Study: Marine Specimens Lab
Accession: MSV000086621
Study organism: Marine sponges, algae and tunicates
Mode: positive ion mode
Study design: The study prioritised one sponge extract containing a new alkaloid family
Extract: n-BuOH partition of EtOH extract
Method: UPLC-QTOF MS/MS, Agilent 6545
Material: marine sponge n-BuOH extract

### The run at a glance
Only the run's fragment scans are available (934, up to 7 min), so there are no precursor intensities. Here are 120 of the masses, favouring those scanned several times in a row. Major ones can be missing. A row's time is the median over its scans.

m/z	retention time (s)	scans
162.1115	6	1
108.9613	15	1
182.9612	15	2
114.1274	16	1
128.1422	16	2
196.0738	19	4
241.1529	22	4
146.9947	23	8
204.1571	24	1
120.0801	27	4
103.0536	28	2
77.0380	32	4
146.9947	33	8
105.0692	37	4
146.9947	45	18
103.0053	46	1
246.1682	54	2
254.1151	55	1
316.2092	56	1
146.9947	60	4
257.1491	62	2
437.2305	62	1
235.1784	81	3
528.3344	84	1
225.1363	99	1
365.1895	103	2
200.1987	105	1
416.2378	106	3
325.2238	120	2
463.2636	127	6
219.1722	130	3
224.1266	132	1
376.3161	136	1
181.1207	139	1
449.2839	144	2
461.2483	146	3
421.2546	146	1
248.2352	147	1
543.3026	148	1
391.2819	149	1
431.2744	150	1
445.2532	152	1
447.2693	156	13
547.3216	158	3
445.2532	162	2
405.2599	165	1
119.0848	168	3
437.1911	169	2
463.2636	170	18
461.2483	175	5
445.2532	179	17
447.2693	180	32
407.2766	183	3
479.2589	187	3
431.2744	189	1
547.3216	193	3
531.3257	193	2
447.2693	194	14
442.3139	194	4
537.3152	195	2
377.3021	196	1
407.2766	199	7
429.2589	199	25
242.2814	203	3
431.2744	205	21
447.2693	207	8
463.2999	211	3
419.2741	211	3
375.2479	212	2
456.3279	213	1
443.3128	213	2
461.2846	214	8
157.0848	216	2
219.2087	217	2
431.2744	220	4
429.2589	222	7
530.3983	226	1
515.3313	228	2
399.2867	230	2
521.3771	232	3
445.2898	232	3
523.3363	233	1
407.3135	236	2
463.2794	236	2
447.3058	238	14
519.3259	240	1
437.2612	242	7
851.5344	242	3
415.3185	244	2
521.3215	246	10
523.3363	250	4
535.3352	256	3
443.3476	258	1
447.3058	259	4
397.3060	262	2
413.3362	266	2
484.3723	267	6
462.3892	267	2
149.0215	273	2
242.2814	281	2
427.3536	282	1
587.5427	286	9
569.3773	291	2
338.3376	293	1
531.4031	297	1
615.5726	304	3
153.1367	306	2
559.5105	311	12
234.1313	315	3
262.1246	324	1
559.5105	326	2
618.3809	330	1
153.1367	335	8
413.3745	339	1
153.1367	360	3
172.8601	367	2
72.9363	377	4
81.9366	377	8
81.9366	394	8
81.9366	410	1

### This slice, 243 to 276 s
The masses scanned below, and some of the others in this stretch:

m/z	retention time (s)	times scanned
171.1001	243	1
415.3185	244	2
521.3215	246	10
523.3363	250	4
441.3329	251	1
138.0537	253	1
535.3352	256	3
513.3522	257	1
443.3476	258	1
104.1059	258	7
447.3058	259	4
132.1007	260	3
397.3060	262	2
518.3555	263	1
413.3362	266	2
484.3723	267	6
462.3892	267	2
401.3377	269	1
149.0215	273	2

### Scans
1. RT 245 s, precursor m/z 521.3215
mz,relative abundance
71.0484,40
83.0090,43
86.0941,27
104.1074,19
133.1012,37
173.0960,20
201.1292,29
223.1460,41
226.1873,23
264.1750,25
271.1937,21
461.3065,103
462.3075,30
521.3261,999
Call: Likely formula C31H46O5 ([M+Na]+, ion C31H46NaO5+). Likely class: Steroids and steroid derivatives. Another ion of the same compound would help confirm this.
Peaks: 71.0484: C4H7O+; 83.0090: C2H4NaO2+; 133.1012: C10H13+; 173.0960: C12H13O+; 461.3065: C31H41O3+; 521.3261: C31H46NaO5+ precursor

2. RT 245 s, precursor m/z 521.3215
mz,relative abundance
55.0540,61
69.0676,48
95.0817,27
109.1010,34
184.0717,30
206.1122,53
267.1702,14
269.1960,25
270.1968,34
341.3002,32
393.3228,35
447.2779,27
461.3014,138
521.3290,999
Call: Mass differences fit C2H4O2 to 461.3014. By mass alone: 109.1010 C8H13+, 55.0540 C4H7+.

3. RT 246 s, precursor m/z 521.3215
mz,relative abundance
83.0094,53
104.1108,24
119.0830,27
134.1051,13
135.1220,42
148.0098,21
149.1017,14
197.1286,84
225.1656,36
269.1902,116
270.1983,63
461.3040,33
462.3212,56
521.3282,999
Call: Likely formula C31H46O5 ([M+Na]+, ion C31H46NaO5+). Likely class: Steroids and steroid derivatives. Another ion of the same compound would help confirm this.
Peaks: 83.0094: C2H4NaO2+; 269.1902: C19H25O+; 521.3282: C31H46NaO5+ precursor

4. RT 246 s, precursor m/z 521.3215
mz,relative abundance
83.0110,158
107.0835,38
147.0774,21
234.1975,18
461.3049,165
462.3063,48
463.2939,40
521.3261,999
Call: Best ion formula, uncertain: C31H46NaO5+.
Peaks: 83.0110: C2H4NaO2+; 147.0774: C8H12NaO+; 521.3261: C31H46NaO5+ precursor

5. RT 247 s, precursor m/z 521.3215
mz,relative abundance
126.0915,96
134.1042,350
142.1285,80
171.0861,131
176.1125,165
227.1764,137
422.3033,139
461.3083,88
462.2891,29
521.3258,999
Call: Best ion formula, uncertain: C31H46NaO5+. Another ion of the same compound would help confirm this.

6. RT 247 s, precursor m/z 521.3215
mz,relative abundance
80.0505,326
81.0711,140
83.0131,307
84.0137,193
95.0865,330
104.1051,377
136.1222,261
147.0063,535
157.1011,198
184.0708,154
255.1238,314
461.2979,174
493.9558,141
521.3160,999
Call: By mass alone: 157.1011 C12H13+, 95.0865 C7H11+, 83.0131 C4H3O2+, 81.0711 C6H9+, 80.0505 C5H6N+.

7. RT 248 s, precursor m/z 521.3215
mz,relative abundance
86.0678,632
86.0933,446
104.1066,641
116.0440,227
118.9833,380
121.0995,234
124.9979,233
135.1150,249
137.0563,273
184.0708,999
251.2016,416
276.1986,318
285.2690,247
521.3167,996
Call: By mass alone: 104.1066 C5H14NO+.

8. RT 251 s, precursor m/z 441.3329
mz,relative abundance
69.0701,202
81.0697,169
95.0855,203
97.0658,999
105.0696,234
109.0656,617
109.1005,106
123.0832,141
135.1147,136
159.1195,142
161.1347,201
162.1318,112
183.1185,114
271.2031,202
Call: Best ion formula, uncertain: C29H45O3+. Likely class: Steroids and steroid derivatives.
Peaks: 69.0701: C5H9+; 81.0697: C6H9+; 95.0855: C7H11+; 97.0658: C6H9O+; 105.0696: C8H9+; 109.0656: C7H9O+; 109.1005: C8H13+; 271.2031: C19H27O+
Candidates for C29H44O3 [M+H]+, with the chance of each: CC1CCC(CCC(=O)OC2CCC3C4CCC5=CC(=O)CCC5(C)C4CCC23C)CC1 (4%); CC(CC(=O)OC1CCC2C3CCC4=CC(=O)CCC4(C)C3CCC12C)C1CCCCC1 (3%); CC12CCC(=O)C=C1CCC1C2CCC2(C)C(OC(=O)CCC3CCCCCC3)CCC12 (3%); CC12CCC(=O)C=C1CCC1C2CCC2(C)C1CCC2(C)OC(=O)CCC1CCCCC1 (3%); not listed (87%)

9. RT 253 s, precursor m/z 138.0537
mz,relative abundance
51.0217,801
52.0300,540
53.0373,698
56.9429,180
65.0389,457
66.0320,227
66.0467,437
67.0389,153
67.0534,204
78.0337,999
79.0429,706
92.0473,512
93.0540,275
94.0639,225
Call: Composition C7H8NO2+; not identified further. Likely class: Pyridines and derivatives.
Peaks: 51.0217: C4H3+ loss of C3H5NO2; 53.0373: C4H5+ loss of C3H3NO2; 65.0389: C5H5+ loss of C2H3NO2; 67.0534: C5H7+ loss of C2HNO2; 78.0337: C5H4N+ loss of C2H4O2; 94.0639: C6H8N+ loss of CO2

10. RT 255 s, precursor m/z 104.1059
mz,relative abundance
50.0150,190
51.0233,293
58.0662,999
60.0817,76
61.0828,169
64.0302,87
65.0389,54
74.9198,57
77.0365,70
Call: Composition C5H14NO+; not identified further. Likely class: Organonitrogen compounds.
Peaks: 58.0662: C3H8N+ loss of C2H6O; 60.0817: C3H10N+ loss of C2H4O

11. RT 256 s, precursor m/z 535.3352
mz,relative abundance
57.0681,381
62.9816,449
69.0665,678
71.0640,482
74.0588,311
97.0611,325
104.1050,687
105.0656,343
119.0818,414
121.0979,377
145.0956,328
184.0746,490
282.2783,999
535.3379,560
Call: By mass alone: 145.0956 C6H13N2O2+, 74.0588 C3H8NO+.

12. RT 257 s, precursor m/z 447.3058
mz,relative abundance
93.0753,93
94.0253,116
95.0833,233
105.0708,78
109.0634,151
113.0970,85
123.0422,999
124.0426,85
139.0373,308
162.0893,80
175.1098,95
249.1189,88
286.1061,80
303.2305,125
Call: By mass alone: 113.0970 C7H13O+, 105.0708 C8H9+.

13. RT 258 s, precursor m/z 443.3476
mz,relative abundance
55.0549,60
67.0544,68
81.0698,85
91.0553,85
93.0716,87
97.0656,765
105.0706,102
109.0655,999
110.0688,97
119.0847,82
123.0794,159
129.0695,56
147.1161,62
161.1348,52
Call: Best ion formula, uncertain: C29H47O3+.
Peaks: 55.0549: C4H7+; 67.0544: C5H7+; 81.0698: C6H9+; 91.0553: C7H7+; 97.0656: C6H9O+; 105.0706: C8H9+; 109.0655: C7H9O+; 119.0847: C9H11+; 123.0794: C8H11O+; 129.0695: C10H9+; 147.1161: C11H15+
Candidates for C29H46O3 [M+H]+, with the chance of each: Testosterone decanoate, CCCCCCCCCC(=O)OC1CCC2C3CCC4=CC(=O)CCC4(C)C3CCC12C (47%); not listed (53%)

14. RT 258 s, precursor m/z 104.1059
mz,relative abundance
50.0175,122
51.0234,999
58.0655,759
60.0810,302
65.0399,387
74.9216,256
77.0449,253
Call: Composition C5H14NO+; not identified further.

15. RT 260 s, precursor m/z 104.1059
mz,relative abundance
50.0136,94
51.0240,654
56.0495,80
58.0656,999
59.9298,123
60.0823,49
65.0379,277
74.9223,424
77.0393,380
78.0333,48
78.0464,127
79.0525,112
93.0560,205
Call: Composition C5H14NO+; not identified further. A better scan would help confirm this.

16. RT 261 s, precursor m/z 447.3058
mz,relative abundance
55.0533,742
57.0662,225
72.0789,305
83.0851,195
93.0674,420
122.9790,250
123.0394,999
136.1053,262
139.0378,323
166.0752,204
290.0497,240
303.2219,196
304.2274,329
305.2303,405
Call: By mass alone: 83.0851 C6H11+, 55.0533 C4H7+.

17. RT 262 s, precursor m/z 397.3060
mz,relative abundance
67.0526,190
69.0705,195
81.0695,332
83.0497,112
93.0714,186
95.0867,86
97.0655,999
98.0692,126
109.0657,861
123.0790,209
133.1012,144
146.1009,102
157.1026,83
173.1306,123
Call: By mass alone: 133.1012 C10H13+, 109.0657 C7H9O+, 95.0867 C7H11+, 69.0705 C5H9+.

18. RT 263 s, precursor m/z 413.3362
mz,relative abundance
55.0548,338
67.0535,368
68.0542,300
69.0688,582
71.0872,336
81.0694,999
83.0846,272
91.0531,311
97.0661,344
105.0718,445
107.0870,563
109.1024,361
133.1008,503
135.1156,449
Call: Best ion formula, uncertain: C28H45O2+. A better scan would help confirm this.
Peaks: 55.0548: C4H7+; 67.0535: C5H7+; 69.0688: C5H9+; 81.0694: C6H9+; 83.0846: C6H11+; 91.0531: C7H7+; 97.0661: C6H9O+; 109.1024: C8H13+; 133.1008: C10H13+; 135.1156: C10H15+
Candidates for C28H44O2 [M+H]+, with the chance of each: 1alpha-hydroxyvitamin D2, C=C1C(=CC=C2CCCC3(C)C2CCC3C(C)C=CC(C)C(C)C)CC(O)CC1O (35%); zymosterol intermediate 1b, CC(C)=CCCC(C)C1CCC2C3=C(CCC21C)C1(C)CCC(O)C(C=O)C1CC3 (6%); 3beta-hydroxyergosta-8,24(28)-dien-7-one, C=C(CCC(C)C1CCC2C3=C(CCC21C)C1(C)CCC(O)CC1CC3=O)C(C)C (3%); not listed (56%)

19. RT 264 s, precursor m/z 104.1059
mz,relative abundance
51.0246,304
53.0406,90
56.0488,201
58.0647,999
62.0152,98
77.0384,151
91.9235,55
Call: [M]+ of C5H14NO, probably Choline, C[N+](C)(C)CCO. A better scan would help confirm this.
Peaks: 56.0488: C3H6N+; 58.0647: C3H8N+ dimethyliminium
Candidates for C5H14NO [M]+, with the chance of each: Choline, C[N+](C)(C)CCO (77%); not listed (23%)

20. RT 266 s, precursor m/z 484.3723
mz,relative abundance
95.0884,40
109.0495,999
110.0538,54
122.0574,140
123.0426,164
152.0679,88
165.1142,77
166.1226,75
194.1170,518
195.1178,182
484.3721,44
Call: Ranked ion formulas (unconfirmed): C26H50N3O5+ 0.11.

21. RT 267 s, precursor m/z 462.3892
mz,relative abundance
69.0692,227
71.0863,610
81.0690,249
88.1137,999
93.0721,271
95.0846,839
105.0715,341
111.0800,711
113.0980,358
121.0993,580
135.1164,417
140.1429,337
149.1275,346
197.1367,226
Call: By mass alone: 149.1275 C6H17N2O2+, 140.1429 C9H18N+, 71.0863 C5H11+, 69.0692 C5H9+.

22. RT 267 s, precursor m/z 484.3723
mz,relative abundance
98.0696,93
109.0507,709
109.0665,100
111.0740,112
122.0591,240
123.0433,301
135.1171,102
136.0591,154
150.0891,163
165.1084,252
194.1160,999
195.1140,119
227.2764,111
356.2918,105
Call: By mass alone: 135.1171 C10H15+.

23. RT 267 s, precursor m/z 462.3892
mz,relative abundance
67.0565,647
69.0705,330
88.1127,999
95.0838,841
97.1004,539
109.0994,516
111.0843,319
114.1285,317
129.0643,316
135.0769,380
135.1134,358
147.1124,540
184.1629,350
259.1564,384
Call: Best ion formula, uncertain: C29H52NO3+. Some main peaks are unassigned, so the spectrum may be mixed.

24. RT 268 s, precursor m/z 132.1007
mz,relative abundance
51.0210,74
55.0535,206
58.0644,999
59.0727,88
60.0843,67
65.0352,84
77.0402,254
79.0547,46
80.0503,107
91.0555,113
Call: Likely formula C6H13NO2 ([M+H]+, ion C6H14NO2+).
Peaks: 55.0535: C4H7+ loss of C2H7NO2; 58.0644: C3H8N+ loss of C3H6O2; 79.0547: C6H7+ loss of 2 H2O + NH3; 80.0503: C5H6N+
Candidates, with the chance of each: Alanine betaine, CC(C(=O)[O-])[N+](C)(C)C as [M+H]+ (32%); (2-methoxy-2-oxoethyl)-trimethylazanium, COC(=O)C[N+](C)(C)C as [M]+ (7%); Beta-alanine betaine, C[N+](C)(C)CCC(=O)[O-] as [M+H]+ (4%); (3-hydroxy-2-oxopropyl)-trimethylazanium, C[N+](C)(C)CC(=O)CO as [M]+ (4%); not listed (53%)

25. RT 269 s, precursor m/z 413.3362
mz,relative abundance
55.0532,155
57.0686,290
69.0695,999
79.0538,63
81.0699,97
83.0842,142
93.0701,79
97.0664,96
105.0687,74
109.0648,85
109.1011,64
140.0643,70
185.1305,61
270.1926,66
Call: Likely formula C28H44O2 ([M+H]+, ion C28H45O2+).
Peaks: 55.0532: C4H7+; 57.0686: C4H9+; 69.0695: C5H9+; 79.0538: C6H7+; 81.0699: C6H9+; 83.0842: C6H11+; 93.0701: C7H9+; 105.0687: C8H9+; 109.0648: C7H9O+; 109.1011: C8H13+

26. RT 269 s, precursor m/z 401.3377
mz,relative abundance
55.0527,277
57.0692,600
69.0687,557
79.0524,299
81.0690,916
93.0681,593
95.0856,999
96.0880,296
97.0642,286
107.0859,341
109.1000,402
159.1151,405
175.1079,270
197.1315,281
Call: Composition C27H45O2+; not identified further. Likely class: Steroids and steroid derivatives.
Peaks: 55.0527: C4H7+; 57.0692: C4H9+; 69.0687: C5H9+; 81.0690: C6H9+; 95.0856: C7H11+; 97.0642: C6H9O+; 107.0859: C8H11+; 109.1000: C8H13+; 197.1315: C15H17+
Candidates for C27H44O2 [M+H]+, with the chance of each: alfacalcidol, C=C1C(=CC=C2CCCC3(C)C2CCC3C(C)CCCC(C)C)CC(O)CC1O (40%); CC(C)CCCC(C)C1CCC2C3CC(O)C4=CC(=O)CCC4(C)C3CCC12C (17%); 7-Dehydrocholesterol 5,6-oxide, CC(C)CCCC(C)C1CCC2C3=CC4OC45CC(O)CCC5(C)C3CCC21C (5%); 7-Oxocholesterol, CC(C)CCCC(C)C1CCC2C3C(=O)C=C4CC(O)CCC4(C)C3CCC12C (4%); C=C1CC(O)C(O)CC1=CC=C1CCCC2(C)C1CCC2C(C)CCCC(C)C (4%); not listed (30%)

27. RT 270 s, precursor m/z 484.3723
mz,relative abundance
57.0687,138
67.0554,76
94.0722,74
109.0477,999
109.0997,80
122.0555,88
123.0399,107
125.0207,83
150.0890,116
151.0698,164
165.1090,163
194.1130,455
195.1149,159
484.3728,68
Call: By mass alone: 67.0554 C5H7+, 57.0687 C4H9+. Ranked ion formulas (unconfirmed): C26H50N3O5+ 0.16.

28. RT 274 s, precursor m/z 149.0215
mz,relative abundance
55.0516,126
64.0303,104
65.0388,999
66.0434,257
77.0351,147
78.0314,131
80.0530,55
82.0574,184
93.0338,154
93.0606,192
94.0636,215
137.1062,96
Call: Composition C8H5O3+; not identified further. A better scan would help confirm this.
Peaks: 65.0388: C5H5+ loss of C3O3; 93.0338: C6H5O+ loss of C2O2

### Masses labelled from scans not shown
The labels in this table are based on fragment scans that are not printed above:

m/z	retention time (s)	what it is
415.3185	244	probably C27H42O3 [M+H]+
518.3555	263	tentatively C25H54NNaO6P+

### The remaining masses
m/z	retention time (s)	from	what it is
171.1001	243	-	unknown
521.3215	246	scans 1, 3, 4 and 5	probably C31H46O5 [M+Na]+
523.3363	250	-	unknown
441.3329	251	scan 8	tentatively C29H45O3+
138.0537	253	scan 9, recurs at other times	C7H8NO2+ (perhaps background, or a peak's tail)
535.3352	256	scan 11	unknown
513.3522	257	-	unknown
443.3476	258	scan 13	tentatively C29H47O3+
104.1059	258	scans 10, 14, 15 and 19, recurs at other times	likely Choline, C5H14NO [M]+ (perhaps background, or a peak's tail)
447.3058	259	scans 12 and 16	unknown
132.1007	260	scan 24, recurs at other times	probably C6H13NO2 [M+H]+ (perhaps background, or a peak's tail)
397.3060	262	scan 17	unknown
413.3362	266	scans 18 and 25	probably C28H44O2 [M+H]+
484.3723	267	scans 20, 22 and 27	unknown
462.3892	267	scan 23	tentatively C29H52NO3+ (the spectrum may be mixed)
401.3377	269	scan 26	C27H45O2+
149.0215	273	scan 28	probably C8H5O3+